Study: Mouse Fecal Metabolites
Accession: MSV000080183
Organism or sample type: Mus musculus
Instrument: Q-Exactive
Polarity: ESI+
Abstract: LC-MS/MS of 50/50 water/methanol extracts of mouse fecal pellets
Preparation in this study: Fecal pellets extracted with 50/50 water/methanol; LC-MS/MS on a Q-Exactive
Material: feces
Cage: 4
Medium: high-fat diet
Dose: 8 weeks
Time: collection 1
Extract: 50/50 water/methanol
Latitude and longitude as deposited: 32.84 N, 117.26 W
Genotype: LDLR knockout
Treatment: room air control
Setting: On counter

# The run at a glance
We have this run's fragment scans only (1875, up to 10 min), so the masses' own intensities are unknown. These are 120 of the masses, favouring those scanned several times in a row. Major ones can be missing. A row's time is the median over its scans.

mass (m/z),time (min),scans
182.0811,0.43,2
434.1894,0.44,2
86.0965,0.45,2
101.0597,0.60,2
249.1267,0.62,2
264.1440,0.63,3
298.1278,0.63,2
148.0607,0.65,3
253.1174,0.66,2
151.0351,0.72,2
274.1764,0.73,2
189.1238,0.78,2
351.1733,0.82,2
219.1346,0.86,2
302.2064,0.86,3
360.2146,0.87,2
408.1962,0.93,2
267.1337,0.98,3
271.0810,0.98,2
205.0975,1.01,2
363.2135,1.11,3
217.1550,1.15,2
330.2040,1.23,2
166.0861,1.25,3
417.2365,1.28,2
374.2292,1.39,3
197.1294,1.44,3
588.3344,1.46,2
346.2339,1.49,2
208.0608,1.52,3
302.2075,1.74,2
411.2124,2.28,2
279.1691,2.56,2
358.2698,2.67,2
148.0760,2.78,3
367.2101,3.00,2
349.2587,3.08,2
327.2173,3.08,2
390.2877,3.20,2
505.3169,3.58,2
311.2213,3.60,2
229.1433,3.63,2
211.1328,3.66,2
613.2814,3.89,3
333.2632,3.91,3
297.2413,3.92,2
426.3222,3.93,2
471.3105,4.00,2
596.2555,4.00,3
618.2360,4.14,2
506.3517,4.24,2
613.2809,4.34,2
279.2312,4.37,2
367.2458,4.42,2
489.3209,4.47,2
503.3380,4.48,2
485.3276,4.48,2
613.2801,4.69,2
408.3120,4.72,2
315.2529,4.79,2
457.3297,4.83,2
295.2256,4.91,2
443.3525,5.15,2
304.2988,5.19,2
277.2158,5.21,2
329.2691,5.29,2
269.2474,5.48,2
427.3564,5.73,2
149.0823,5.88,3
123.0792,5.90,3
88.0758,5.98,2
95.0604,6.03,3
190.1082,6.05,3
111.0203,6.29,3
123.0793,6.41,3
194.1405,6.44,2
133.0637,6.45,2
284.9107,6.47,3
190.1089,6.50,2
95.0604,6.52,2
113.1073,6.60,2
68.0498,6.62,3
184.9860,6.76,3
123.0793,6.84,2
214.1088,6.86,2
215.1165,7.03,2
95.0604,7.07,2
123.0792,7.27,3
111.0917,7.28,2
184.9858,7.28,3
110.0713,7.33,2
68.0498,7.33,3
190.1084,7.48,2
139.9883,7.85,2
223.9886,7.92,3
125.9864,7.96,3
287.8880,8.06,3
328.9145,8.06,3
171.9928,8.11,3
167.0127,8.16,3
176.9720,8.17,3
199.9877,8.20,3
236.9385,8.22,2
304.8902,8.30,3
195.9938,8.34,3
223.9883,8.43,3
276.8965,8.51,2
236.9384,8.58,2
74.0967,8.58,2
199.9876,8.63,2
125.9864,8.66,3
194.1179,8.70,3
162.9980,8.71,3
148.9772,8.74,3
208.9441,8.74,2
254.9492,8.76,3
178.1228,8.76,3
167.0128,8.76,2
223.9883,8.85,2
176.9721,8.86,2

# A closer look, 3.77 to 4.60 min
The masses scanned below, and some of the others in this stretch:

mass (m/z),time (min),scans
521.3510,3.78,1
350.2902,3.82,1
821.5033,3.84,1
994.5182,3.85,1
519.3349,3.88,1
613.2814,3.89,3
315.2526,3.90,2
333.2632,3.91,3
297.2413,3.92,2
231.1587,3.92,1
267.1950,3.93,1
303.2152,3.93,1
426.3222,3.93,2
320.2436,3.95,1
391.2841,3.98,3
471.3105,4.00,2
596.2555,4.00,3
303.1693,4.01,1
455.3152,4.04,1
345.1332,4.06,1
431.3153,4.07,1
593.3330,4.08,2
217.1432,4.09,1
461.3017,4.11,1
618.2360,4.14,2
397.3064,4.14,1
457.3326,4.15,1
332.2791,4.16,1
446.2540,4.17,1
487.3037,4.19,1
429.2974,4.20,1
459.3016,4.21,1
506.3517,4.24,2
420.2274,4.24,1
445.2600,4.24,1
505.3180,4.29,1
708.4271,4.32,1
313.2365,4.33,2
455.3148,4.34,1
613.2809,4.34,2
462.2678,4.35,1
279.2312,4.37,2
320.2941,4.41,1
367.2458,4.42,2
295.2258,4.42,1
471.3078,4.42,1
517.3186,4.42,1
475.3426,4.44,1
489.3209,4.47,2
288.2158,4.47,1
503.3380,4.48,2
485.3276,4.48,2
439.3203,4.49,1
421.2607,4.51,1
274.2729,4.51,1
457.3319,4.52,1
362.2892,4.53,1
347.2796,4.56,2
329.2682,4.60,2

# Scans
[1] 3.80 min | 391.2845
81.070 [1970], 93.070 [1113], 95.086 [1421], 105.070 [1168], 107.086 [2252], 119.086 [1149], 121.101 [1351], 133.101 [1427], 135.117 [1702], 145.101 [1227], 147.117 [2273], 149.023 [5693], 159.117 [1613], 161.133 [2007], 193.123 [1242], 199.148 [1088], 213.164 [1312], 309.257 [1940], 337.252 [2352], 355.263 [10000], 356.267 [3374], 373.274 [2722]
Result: Likely 12-Ketolithocholic acid, CC(CCC(=O)O)C1CCC2C3CCC4CC(O)CCC4(C)C3CC(=O)C12C or a close isomer (C24H38O4, [M+H]+). Likely class: Steroids and steroid derivatives.
Structure candidates for C24H38O4 [M+H]+, most likely first: 12-Ketolithocholic acid, CC(CCC(=O)O)C1CCC2C3CCC4CC(O)CCC4(C)C3CC(=O)C12C (28%); 3beta-Hydroxy-11-oxo-5beta-cholan-24-oic Acid, CC(CCC(=O)O)C1CCC2C3CCC4CC(O)CCC4(C)C3C(=O)CC12C (12%); 3alpha,7beta-Dihydroxy-5beta-chol-22-en-24-oic Acid, CC(C=CC(=O)O)C1CCC2C3C(O)CC4CC(O)CCC4(C)C3CCC12C (6%); 7beta-Hydroxy-12-oxo-5beta-cholan-24-oic Acid, CC(CCC(=O)O)C1CCC2C3C(O)CC4CCCCC4(C)C3CC(=O)C12C (5%); none of these (49%)
Peak assignments: 81.070 C6H9+; 93.070 C7H9+; 95.086 C7H11+; 105.070 C8H9+; 107.086 C8H11+; 119.086 C9H11+; 133.101 C10H13+; 135.117 C10H15+; 145.101 C11H13+; 147.117 C11H15+; 149.023 C8H5O3+; 159.117 C12H15+; 161.133 C12H17+; 193.123 C12H17O2+; 199.148 C15H19+; 213.164 C16H21+; 309.257 C23H33+; 337.252 C24H33O+ (3 H2O lost); 355.263 C24H35O2+ (2 H2O lost); 373.274 C24H37O3+ (H2O lost)

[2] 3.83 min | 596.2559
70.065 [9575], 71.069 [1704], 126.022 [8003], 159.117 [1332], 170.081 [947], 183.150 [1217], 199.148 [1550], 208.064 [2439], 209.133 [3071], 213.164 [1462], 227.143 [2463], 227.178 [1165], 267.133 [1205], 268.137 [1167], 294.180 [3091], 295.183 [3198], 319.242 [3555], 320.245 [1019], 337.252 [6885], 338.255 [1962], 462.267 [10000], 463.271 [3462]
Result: Tentatively 3-Sulfocholyltaurine, CC(CCC(=O)NCCS(=O)(=O)O)C1CCC2C3C(O)CC4CC(OS(=O)(=O)O)CCC4(C)C3CC(O)C12C or a related isomer (C26H45NO10S2, [M+H]+). Likely class: Steroids and steroid derivatives.
Structure candidates for C26H45NO10S2 [M+H]+, most likely first: 3-Sulfocholyltaurine, CC(CCC(=O)NCCS(=O)(=O)O)C1CCC2C3C(O)CC4CC(OS(=O)(=O)O)CCC4(C)C3CC(O)C12C (12%); CC(CCC(=O)NCCS(=O)(=O)O)C1CCC2C3C(OS(=O)(=O)O)CC4CC(O)CCC4(C)C3CC(O)C12C (8%); CC(CCC(=O)NCCS(=O)(=O)O)C1CCC2C3C(OS(=O)(=O)O)C(O)C4CC(O)CCC4(C)C3CCC12C (3%); none of these (77%)
Peak assignments: 70.065 C4H8N+; 126.022 C2H8NO3S+; 159.117 C12H15+; 170.081 C8H12NO3+; 199.148 C15H19+; 208.064 C7H14NO4S+; 209.133 C16H17+; 213.164 C16H21+; 227.143 C16H19O+; 227.178 C17H23+; 268.137 C14H22NO2S+; 319.242 C24H31+; 337.252 C24H33O+

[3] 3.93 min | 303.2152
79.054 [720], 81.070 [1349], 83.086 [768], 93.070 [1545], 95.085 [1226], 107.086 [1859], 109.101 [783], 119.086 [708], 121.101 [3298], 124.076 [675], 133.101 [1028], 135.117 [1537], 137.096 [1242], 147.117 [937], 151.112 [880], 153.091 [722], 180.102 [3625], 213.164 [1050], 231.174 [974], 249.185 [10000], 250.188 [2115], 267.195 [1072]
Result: Ion C16H31O5+, likely [M+H]+ of C16H30O5; structure open. Likely class: Fatty Acyls.
Peak assignments: 79.054 C6H7+; 81.070 C6H9+; 83.086 C6H11+; 93.070 C7H9+; 95.085 C7H11+; 107.086 C8H11+; 109.101 C8H13+; 119.086 C9H11+; 133.101 C10H13+; 135.117 C10H15+; 137.096 C9H13O+; 147.117 C11H15+; 151.112 C10H15O+; 153.091 C9H13O2+; 213.164 C16H21+; 231.174 C16H23O+; 249.185 C16H25O2+ (3 H2O lost); 267.195 C16H27O3+ (2 H2O lost)

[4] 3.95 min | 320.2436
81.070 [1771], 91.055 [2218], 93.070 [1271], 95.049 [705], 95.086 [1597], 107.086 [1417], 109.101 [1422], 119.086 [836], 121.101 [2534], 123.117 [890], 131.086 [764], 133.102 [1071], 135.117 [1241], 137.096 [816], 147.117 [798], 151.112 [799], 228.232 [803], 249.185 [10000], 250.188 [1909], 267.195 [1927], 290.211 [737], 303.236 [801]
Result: Comes out with scan 3, and the two masses fit one molecule, C16H30O5, as [M+H]+ there and [M+NH4]+ here. The ion is then C16H34NO5+.
Peak assignments: 81.070 C6H9+; 91.055 C7H7+; 93.070 C7H9+; 95.049 C6H7O+; 95.086 C7H11+; 107.086 C8H11+; 109.101 C8H13+; 119.086 C9H11+; 123.117 C9H15+; 131.086 C10H11+; 133.102 C10H13+; 135.117 C10H15+; 137.096 C9H13O+; 147.117 C11H15+; 151.112 C10H15O+; 228.232 C14H30NO+ (C2H4O4 lost); 249.185 C16H25O2+; 267.195 C16H27O3+ (2 H2O + NH3 lost)

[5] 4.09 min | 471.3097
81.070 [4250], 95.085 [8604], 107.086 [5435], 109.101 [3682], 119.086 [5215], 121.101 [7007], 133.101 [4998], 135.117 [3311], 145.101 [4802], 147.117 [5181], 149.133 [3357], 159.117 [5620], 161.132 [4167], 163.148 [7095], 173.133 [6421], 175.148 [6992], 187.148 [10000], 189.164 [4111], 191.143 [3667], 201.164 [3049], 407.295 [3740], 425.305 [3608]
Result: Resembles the [M+H-H2O]+ spectrum of Arjungenin (CC1(C)CCC2(C(=O)O)CCC3(C)C(=CCC4C5(C)CC(O)C(O)C(C)(CO)C5CCC43C)C2C1O, m/z 487.3418); the precursor differs by -CH4. That gives C29H43O5+. The scaffold is a hypothesis.
Peak assignments: 95.085 C7H11+; 107.086 C8H11+; 109.101 C8H13+; 119.086 C9H11+; 133.101 C10H13+; 135.117 C10H15+; 145.101 C11H13+; 147.117 C11H15+; 159.117 C12H15+; 161.132 C12H17+; 163.148 C12H19+; 173.133 C13H17+; 175.148 C13H19+; 187.148 C14H19+; 189.164 C14H21+; 191.143 C13H19O+; 201.164 C15H21+; 425.305 C28H41O3+ (CH2O2 lost)

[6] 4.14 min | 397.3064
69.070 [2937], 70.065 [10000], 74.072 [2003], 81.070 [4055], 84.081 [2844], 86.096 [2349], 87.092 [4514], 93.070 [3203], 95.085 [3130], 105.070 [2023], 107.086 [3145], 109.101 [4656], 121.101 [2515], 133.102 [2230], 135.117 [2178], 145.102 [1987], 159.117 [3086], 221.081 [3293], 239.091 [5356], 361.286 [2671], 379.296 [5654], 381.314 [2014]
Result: Ion formula probably C22H41N2O4+.
Peak assignments: 69.070 C5H9+; 70.065 C4H8N+; 81.070 C6H9+; 84.081 C5H10N+; 86.096 C5H12N+; 87.092 C4H11N2+; 93.070 C7H9+; 95.085 C7H11+; 105.070 C8H9+; 107.086 C8H11+; 109.101 C8H13+; 133.102 C10H13+; 135.117 C10H15+; 145.102 C11H13+; 159.117 C12H15+; 361.286 C22H37N2O2+ (2 H2O lost); 379.296 C22H39N2O3+ (H2O lost)

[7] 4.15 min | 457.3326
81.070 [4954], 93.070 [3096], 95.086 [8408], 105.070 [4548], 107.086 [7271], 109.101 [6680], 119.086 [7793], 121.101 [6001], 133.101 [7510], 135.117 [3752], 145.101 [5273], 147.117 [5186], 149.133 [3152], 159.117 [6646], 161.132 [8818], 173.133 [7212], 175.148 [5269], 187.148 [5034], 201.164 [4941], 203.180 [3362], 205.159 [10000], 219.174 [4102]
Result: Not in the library, but it fragments like 3-Hydroxy-11-ursen-28,13-olide (CC1CCC23CCC4(C)C5(C)CCC6C(C)(C)C(O)CCC6(C)C5C=CC4(OC2=O)C3C1C) offset by +1.9793 = +O -CH2. So [M+H]+ of C29H44O4. The formula is firmer than the structure.
Peak assignments: 81.070 C6H9+; 93.070 C7H9+; 95.086 C7H11+; 105.070 C8H9+; 107.086 C8H11+; 109.101 C8H13+; 119.086 C9H11+; 133.101 C10H13+; 135.117 C10H15+; 145.101 C11H13+; 147.117 C11H15+; 149.133 C11H17+; 159.117 C12H15+; 161.132 C12H17+; 173.133 C13H17+; 175.148 C13H19+; 187.148 C14H19+; 201.164 C15H21+; 203.180 C15H23+; 205.159 C14H21O+

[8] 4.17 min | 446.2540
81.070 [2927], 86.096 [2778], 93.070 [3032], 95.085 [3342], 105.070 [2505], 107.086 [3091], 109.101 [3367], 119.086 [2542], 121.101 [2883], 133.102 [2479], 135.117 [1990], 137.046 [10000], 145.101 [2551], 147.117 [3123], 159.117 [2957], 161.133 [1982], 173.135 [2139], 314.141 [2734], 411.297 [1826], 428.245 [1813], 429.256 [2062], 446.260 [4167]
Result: Mass differences fit H2O to 428.245. Ranked ion formulas (unconfirmed): C25H36NO6+, score 0.77; C22H40NO6S+, score 0.10. The first would be C25H35NO6 as [M+H]+. Under C25H36NO6+: assigned ions: 428.245 C25H34NO5+, 314.141 C18H20NO4+, 161.133 C12H17+, 159.117 C12H15+, 147.117 C11H15+, 145.101 C11H13+, 135.117 C10H15+, 133.102 C10H13+, 119.086 C9H11+, 109.101 C8H13+, 107.086 C8H11+, 105.070 C8H9+, 95.085 C7H11+, 93.070 C7H9+, 86.096 C5H12N+, 81.070 C6H9+.

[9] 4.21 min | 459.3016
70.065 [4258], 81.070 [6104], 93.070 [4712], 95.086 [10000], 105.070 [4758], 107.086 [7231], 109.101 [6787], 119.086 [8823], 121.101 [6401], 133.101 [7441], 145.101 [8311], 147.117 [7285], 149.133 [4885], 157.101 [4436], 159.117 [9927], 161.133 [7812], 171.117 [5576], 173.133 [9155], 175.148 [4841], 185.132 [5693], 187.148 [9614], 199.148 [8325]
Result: Low-mass fragments fit 173.133 C13H17+, 161.133 C12H17+, 159.117 C12H15+, 157.101 C12H13+, 149.133 C11H17+, 147.117 C11H15+, 145.101 C11H13+, 133.101 C10H13+, 119.086 C9H11+, 109.101 C8H13+, 107.086 C8H11+, 105.070 C8H9+, 95.086 C7H11+, 93.070 C7H9+, 81.070 C6H9+, 70.065 C4H8N+. Possible markers: 70.065 (proline immonium).

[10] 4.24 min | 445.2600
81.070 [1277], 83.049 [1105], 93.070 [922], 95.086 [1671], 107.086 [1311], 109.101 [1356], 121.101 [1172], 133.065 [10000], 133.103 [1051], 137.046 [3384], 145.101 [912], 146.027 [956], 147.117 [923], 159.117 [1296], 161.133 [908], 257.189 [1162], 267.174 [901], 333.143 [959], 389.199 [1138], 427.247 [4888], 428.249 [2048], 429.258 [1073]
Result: The ion is C26H37O6+.
Peak assignments: 81.070 C6H9+; 83.049 C5H7O+; 93.070 C7H9+; 95.086 C7H11+; 107.086 C8H11+; 109.101 C8H13+; 133.065 C9H9O+; 145.101 C11H13+; 147.117 C11H15+; 159.117 C12H15+; 161.133 C12H17+; 257.189 C18H25O+; 267.174 C19H23O+; 389.199 C22H29O6+ (C4H8 lost); 427.247 C26H35O5+ (H2O lost)

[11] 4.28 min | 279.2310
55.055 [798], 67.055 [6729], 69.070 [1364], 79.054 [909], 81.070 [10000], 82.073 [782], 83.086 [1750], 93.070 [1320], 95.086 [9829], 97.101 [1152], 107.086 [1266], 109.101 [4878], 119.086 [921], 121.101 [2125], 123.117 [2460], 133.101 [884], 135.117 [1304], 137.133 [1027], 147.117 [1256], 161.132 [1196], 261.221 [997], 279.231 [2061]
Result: The ion is C18H31O2+. Likely class: Fatty Acyls.
Peak assignments: 55.055 C4H7+; 67.055 C5H7+; 69.070 C5H9+; 79.054 C6H7+; 81.070 C6H9+; 83.086 C6H11+; 93.070 C7H9+; 95.086 C7H11+; 97.101 C7H13+; 107.086 C8H11+; 109.101 C8H13+; 119.086 C9H11+; 123.117 C9H15+; 133.101 C10H13+; 135.117 C10H15+; 137.133 C10H17+; 147.117 C11H15+; 161.132 C12H17+; 261.221 C18H29O+ (H2O lost); 279.231 precursor

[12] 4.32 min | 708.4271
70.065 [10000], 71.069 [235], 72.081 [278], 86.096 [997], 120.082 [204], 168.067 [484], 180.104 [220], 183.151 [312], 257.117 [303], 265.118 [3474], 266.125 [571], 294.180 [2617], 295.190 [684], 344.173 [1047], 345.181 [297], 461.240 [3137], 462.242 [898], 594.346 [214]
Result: Low-mass fragments fit 86.096 C5H12N+, 70.065 C4H8N+. Possible markers: 70.065 (proline immonium).

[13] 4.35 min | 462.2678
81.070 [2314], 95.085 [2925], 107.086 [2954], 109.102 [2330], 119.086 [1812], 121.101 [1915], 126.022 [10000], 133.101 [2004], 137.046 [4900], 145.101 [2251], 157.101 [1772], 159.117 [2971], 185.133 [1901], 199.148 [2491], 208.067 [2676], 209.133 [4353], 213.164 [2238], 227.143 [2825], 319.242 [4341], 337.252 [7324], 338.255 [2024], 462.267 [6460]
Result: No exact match. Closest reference: (((7a,12b)-7,12-dihydroxy-24-oxocholan-24-yl)amino)ethanesulfonic acid, CC(CCC(=O)NCCS(=O)(=O)O)C1CCC2C3C(O)CC4CCCCC4(C)C3CC(O)C12C ([M+H-2H2O]+ 464.2829), shifted by -2.0157 (-H2). Ion formula C26H40NO4S+. The formula is firmer than the structure.
Peak assignments: 81.070 C6H9+; 95.085 C7H11+; 107.086 C8H11+; 109.102 C8H13+; 119.086 C9H11+; 126.022 C2H8NO3S+; 133.101 C10H13+; 145.101 C11H13+; 157.101 C12H13+; 159.117 C12H15+; 185.133 C14H17+; 199.148 C15H19+; 209.133 C16H17+; 213.164 C16H21+; 227.143 C16H19O+; 319.242 C24H31+; 337.252 C24H33O+; 462.267 precursor

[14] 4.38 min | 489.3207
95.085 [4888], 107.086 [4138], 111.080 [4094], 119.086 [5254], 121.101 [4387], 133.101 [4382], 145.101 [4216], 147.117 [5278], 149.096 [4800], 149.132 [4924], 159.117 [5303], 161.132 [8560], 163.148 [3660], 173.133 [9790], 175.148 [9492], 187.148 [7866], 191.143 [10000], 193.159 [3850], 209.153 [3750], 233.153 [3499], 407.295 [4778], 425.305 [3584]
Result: The ion is C29H45O6+.
Peak assignments: 95.085 C7H11+; 107.086 C8H11+; 111.080 C7H11O+; 119.086 C9H11+; 133.101 C10H13+; 145.101 C11H13+; 147.117 C11H15+; 149.096 C10H13O+; 149.132 C11H17+; 159.117 C12H15+; 161.132 C12H17+; 163.148 C12H19+; 173.133 C13H17+; 175.148 C13H19+; 187.148 C14H19+; 191.143 C13H19O+; 193.159 C13H21O+; 209.153 C13H21O2+; 233.153 C15H21O2+; 407.295 C28H39O2+; 425.305 C28H41O3+ (CH2O2 + H2O lost)

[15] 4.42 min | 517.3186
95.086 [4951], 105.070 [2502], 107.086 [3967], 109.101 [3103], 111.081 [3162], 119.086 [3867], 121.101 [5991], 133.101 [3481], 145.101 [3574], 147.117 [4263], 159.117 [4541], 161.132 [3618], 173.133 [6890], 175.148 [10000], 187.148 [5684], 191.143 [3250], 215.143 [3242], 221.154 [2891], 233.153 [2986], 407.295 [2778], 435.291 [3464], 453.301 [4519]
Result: Ion C30H45O7+, likely [M+H]+ of C30H44O7; structure open. Likely class: Prenol lipids.
Peak assignments: 95.086 C7H11+; 105.070 C8H9+; 107.086 C8H11+; 109.101 C8H13+; 111.081 C7H11O+; 119.086 C9H11+; 133.101 C10H13+; 145.101 C11H13+; 147.117 C11H15+; 159.117 C12H15+; 161.132 C12H17+; 173.133 C13H17+; 175.148 C13H19+; 187.148 C14H19+; 191.143 C13H19O+; 215.143 C15H19O+; 221.154 C14H21O2+; 233.153 C15H21O2+; 407.295 C28H39O2+; 435.291 C29H39O3+; 453.301 C29H41O4+ (CH2O2 + H2O lost)

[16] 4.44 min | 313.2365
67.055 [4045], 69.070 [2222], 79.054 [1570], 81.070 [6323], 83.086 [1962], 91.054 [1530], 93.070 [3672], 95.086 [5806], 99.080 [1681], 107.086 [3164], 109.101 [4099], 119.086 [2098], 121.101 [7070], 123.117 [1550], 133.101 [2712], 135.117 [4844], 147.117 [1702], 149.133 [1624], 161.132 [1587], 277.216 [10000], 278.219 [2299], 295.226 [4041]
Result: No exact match. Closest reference: FA 18:2;O3 ([M+H-H2O]+ 311.2217), shifted by +2.0157 (+H2). Ion formula C18H33O4+. Likely change: two more hydrogens (a reduced form). The scaffold is a hypothesis.
Peak assignments: 67.055 C5H7+; 69.070 C5H9+; 79.054 C6H7+; 81.070 C6H9+; 83.086 C6H11+; 91.054 C7H7+; 93.070 C7H9+; 95.086 C7H11+; 99.080 C6H11O+; 107.086 C8H11+; 109.101 C8H13+; 119.086 C9H11+; 123.117 C9H15+; 133.101 C10H13+; 135.117 C10H15+; 147.117 C11H15+; 149.133 C11H17+; 161.132 C12H17+; 277.216 C18H29O2+ (2 H2O lost); 295.226 C18H31O3+ (H2O lost)

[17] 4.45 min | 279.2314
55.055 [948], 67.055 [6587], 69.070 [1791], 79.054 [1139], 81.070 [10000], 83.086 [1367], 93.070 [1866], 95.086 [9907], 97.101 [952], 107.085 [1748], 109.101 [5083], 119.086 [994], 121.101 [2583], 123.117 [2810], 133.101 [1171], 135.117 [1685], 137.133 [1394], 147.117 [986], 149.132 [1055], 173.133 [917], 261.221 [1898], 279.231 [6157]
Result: The ion is C18H31O2+. Likely class: Fatty Acyls.
Peak assignments: 55.055 C4H7+; 67.055 C5H7+; 69.070 C5H9+; 79.054 C6H7+; 81.070 C6H9+; 83.086 C6H11+; 93.070 C7H9+; 95.086 C7H11+; 97.101 C7H13+; 107.085 C8H11+; 109.101 C8H13+; 119.086 C9H11+; 123.117 C9H15+; 133.101 C10H13+; 135.117 C10H15+; 137.133 C10H17+; 147.117 C11H15+; 149.132 C11H17+; 261.221 C18H29O+ (H2O lost); 279.231 precursor

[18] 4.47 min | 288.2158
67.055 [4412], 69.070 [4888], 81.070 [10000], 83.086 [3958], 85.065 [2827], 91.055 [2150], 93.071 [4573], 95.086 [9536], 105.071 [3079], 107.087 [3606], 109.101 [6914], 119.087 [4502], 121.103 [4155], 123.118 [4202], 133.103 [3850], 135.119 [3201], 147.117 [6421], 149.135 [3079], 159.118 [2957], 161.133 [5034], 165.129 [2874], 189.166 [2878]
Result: The ion is C15H30NO4+.
Peak assignments: 67.055 C5H7+; 69.070 C5H9+; 81.070 C6H9+; 83.086 C6H11+; 85.065 C5H9O+; 91.055 C7H7+; 93.071 C7H9+; 95.086 C7H11+; 105.071 C8H9+; 107.087 C8H11+; 109.101 C8H13+; 119.087 C9H11+; 123.118 C9H15+; 147.117 C11H15+; 161.133 C12H17+

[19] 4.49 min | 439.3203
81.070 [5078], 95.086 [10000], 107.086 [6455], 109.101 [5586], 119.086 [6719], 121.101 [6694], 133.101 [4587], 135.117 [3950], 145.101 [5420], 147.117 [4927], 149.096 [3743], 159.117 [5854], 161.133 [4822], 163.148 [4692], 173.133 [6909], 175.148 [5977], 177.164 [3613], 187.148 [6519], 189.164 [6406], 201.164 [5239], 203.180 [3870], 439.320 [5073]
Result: Formula only (level 4): ion C29H43O3+; adduct uncertain.
Peak assignments: 81.070 C6H9+; 95.086 C7H11+; 107.086 C8H11+; 109.101 C8H13+; 119.086 C9H11+; 133.101 C10H13+; 135.117 C10H15+; 145.101 C11H13+; 147.117 C11H15+; 149.096 C10H13O+; 159.117 C12H15+; 161.133 C12H17+; 163.148 C12H19+; 173.133 C13H17+; 175.148 C13H19+; 177.164 C13H21+; 187.148 C14H19+; 189.164 C14H21+; 201.164 C15H21+; 203.180 C15H23+; 439.320 precursor

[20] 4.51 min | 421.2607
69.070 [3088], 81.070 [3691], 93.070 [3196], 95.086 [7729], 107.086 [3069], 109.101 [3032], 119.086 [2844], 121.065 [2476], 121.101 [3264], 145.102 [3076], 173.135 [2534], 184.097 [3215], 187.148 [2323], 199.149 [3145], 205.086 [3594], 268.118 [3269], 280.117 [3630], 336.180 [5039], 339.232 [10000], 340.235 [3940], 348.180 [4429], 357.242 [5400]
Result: The ion is C24H37O6+. Likely class: Steroids and steroid derivatives. A better scan would help confirm this.
Peak assignments: 69.070 C5H9+; 81.070 C6H9+; 93.070 C7H9+; 95.086 C7H11+; 107.086 C8H11+; 109.101 C8H13+; 119.086 C9H11+; 121.065 C8H9O+; 145.102 C11H13+; 187.148 C14H19+; 199.149 C15H19+; 205.086 C12H13O3+; 339.232 C23H31O2+; 357.242 C23H33O3+ (CH2O2 + H2O lost)

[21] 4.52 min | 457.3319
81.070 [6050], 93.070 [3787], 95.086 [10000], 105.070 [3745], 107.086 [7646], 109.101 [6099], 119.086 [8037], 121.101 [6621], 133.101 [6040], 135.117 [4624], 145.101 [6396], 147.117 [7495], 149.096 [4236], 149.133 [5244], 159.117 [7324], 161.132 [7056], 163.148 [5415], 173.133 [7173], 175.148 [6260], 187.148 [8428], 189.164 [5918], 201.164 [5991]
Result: Level 3: related to the [M+H-H2O]+ ion of Asiatic Acid, CC1CCC2(C(=O)O)CCC3(C)C(=CCC4C5(C)CC(O)C(O)C(C)(CO)C5CCC43C)C2C1C, with -CH2 (-14.0157 Da). Ion formula C29H45O4+. The formula is firmer than the structure.
Peak assignments: 81.070 C6H9+; 93.070 C7H9+; 95.086 C7H11+; 105.070 C8H9+; 107.086 C8H11+; 109.101 C8H13+; 119.086 C9H11+; 133.101 C10H13+; 135.117 C10H15+; 145.101 C11H13+; 147.117 C11H15+; 149.133 C11H17+; 159.117 C12H15+; 161.132 C12H17+; 163.148 C12H19+; 173.133 C13H17+; 175.148 C13H19+; 187.148 C14H19+; 189.164 C14H21+; 201.164 C15H21+

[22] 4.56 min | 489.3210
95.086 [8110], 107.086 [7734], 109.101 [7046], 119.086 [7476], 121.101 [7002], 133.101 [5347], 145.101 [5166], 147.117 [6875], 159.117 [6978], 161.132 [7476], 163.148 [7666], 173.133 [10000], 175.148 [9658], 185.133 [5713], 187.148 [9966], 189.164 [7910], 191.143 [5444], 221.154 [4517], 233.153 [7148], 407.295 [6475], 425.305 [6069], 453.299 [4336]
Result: Level 3: related to the [M+H]+ ion of ilexgeninA, CC1CCC2(C(=O)O)CCC3(C)C(=CCC4C5(C)CCC(O)C(C)(C(=O)O)C5CCC43C)C2C1(C)O, with -CH2 (-14.0157 Da). Likely C29H44O6, observed as [M+H]+. The formula is firmer than the structure.
Peak assignments: 95.086 C7H11+; 107.086 C8H11+; 109.101 C8H13+; 119.086 C9H11+; 133.101 C10H13+; 145.101 C11H13+; 147.117 C11H15+; 159.117 C12H15+; 161.132 C12H17+; 163.148 C12H19+; 173.133 C13H17+; 175.148 C13H19+; 185.133 C14H17+; 187.148 C14H19+; 189.164 C14H21+; 221.154 C14H21O2+; 233.153 C15H21O2+; 407.295 C28H39O2+; 425.305 C28H41O3+ (CH2O2 + H2O lost); 453.299 C29H41O4+ (2 H2O lost)

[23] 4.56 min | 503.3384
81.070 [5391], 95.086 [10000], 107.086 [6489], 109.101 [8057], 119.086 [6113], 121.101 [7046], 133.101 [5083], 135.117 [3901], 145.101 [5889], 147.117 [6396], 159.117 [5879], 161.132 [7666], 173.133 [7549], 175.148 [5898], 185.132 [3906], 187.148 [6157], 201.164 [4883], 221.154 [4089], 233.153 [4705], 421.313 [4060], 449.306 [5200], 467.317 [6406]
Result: [M+H]+ of C30H46O6. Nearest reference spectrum ilexgeninA, C1CC2(C)C(CCC3(C)C2CC=C2C4C(C(=O)O)(CCC(C)C4(C)O)CCC23C)C(C)(C(=O)O)C1O; the fit is partial, so an isomer is as likely. Class: Lipids and lipid-like molecules > Prenol lipids.
Peak assignments: 81.070 C6H9+; 95.086 C7H11+; 107.086 C8H11+; 109.101 C8H13+; 119.086 C9H11+; 133.101 C10H13+; 135.117 C10H15+; 145.101 C11H13+; 147.117 C11H15+; 159.117 C12H15+; 161.132 C12H17+; 173.133 C13H17+; 175.148 C13H19+; 185.132 C14H17+; 187.148 C14H19+; 201.164 C15H21+; 221.154 C14H21O2+; 421.313 C29H41O2+; 467.317 C30H43O4+ (2 H2O lost)

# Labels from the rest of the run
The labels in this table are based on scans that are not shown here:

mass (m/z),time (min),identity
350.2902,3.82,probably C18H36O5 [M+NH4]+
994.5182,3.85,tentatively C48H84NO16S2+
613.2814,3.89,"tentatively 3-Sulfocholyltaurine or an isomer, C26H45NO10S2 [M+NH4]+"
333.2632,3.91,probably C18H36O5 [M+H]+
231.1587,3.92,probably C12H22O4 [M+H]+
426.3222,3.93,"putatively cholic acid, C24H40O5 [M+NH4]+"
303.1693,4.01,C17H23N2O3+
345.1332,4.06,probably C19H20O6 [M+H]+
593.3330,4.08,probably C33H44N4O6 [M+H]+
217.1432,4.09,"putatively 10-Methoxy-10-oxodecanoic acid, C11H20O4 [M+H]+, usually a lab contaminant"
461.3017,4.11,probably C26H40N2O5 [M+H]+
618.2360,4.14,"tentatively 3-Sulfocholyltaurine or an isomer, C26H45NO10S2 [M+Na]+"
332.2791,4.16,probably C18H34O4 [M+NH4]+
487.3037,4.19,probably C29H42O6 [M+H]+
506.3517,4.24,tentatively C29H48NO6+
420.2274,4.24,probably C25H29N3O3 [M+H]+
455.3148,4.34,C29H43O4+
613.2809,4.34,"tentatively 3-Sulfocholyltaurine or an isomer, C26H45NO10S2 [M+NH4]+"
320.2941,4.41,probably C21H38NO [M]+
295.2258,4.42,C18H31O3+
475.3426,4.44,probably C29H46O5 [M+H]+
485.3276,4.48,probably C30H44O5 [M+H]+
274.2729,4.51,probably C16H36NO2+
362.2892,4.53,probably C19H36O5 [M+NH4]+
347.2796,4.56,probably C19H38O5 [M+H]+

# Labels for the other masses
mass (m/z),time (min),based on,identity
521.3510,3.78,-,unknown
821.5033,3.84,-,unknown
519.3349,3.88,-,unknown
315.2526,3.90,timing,probably [M+H-H2O]+ of the molecule that gives 333.2632 (C18H36O5)
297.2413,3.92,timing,probably [M+H-2H2O]+ of the molecule that gives 333.2632 (C18H36O5)
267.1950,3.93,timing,probably [M+H-2H2O]+ of the molecule that gives 303.2152 (C16H30O5)
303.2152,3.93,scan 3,probably C16H30O5 [M+H]+
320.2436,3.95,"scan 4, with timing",probably [M+NH4]+ of the molecule that gives 303.2152 (C16H30O5)
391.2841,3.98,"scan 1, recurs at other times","likely 12-Ketolithocholic acid or an isomer, C24H38O4 [M+H]+ (perhaps background, or a peak's tail)"
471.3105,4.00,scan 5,C29H43O5+
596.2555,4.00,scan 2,"tentatively 3-Sulfocholyltaurine or an isomer, C26H45NO10S2 [M+H]+"
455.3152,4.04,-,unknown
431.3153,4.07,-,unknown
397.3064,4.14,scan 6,tentatively C22H41N2O4+
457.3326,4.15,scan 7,probably C29H44O4 [M+H]+
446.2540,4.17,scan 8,unknown
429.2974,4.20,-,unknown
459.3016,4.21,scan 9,unknown
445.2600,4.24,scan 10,C26H37O6+
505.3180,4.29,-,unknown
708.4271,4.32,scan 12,unknown
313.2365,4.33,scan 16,C18H33O4+
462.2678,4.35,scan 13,C26H40NO4S+
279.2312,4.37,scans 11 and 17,C18H31O2+
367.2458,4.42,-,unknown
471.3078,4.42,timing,probably [M+H-H2O]+ of the molecule that gives 489.3209 (C29H44O6)
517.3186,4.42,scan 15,probably C30H44O7 [M+H]+
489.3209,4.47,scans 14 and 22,probably C29H44O6 [M+H]+
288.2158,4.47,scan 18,C15H30NO4+
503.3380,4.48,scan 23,"tentatively ilexgeninA or an isomer, C30H46O6 [M+H]+"
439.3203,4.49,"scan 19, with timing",probably [M+H-2H2O]+ of the molecule that gives 475.3426 (C29H46O5)
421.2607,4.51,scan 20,probably C24H37O6+
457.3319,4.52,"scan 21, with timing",probably [M+H-H2O]+ of the molecule that gives 475.3426 (C29H46O5)
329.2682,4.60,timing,probably [M+H-H2O]+ of the molecule that gives 347.2796 (C19H38O5)

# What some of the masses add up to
- At 3.91 min, 3 masses probably come from one molecule, C18H36O5: 333.2632 [M+H]+, 315.2526 [M+H-H2O]+ and 297.2413 [M+H-2H2O]+.
- At 3.93 min, 3 masses probably come from one molecule, C16H30O5: 303.2152 [M+H]+, 320.2436 [M+NH4]+ and 267.1950 [M+H-2H2O]+.
- At 4.44 min, 3 masses probably come from one molecule, C29H46O5: 475.3426 [M+H]+, 457.3319 [M+H-H2O]+ and 439.3203 [M+H-2H2O]+.
- At 4.47 min, 2 masses probably come from one molecule, C29H44O6: 489.3209 [M+H]+ and 471.3078 [M+H-H2O]+.
- At 4.56 min, 2 masses probably come from one molecule, C19H38O5: 347.2796 [M+H]+ and 329.2682 [M+H-H2O]+.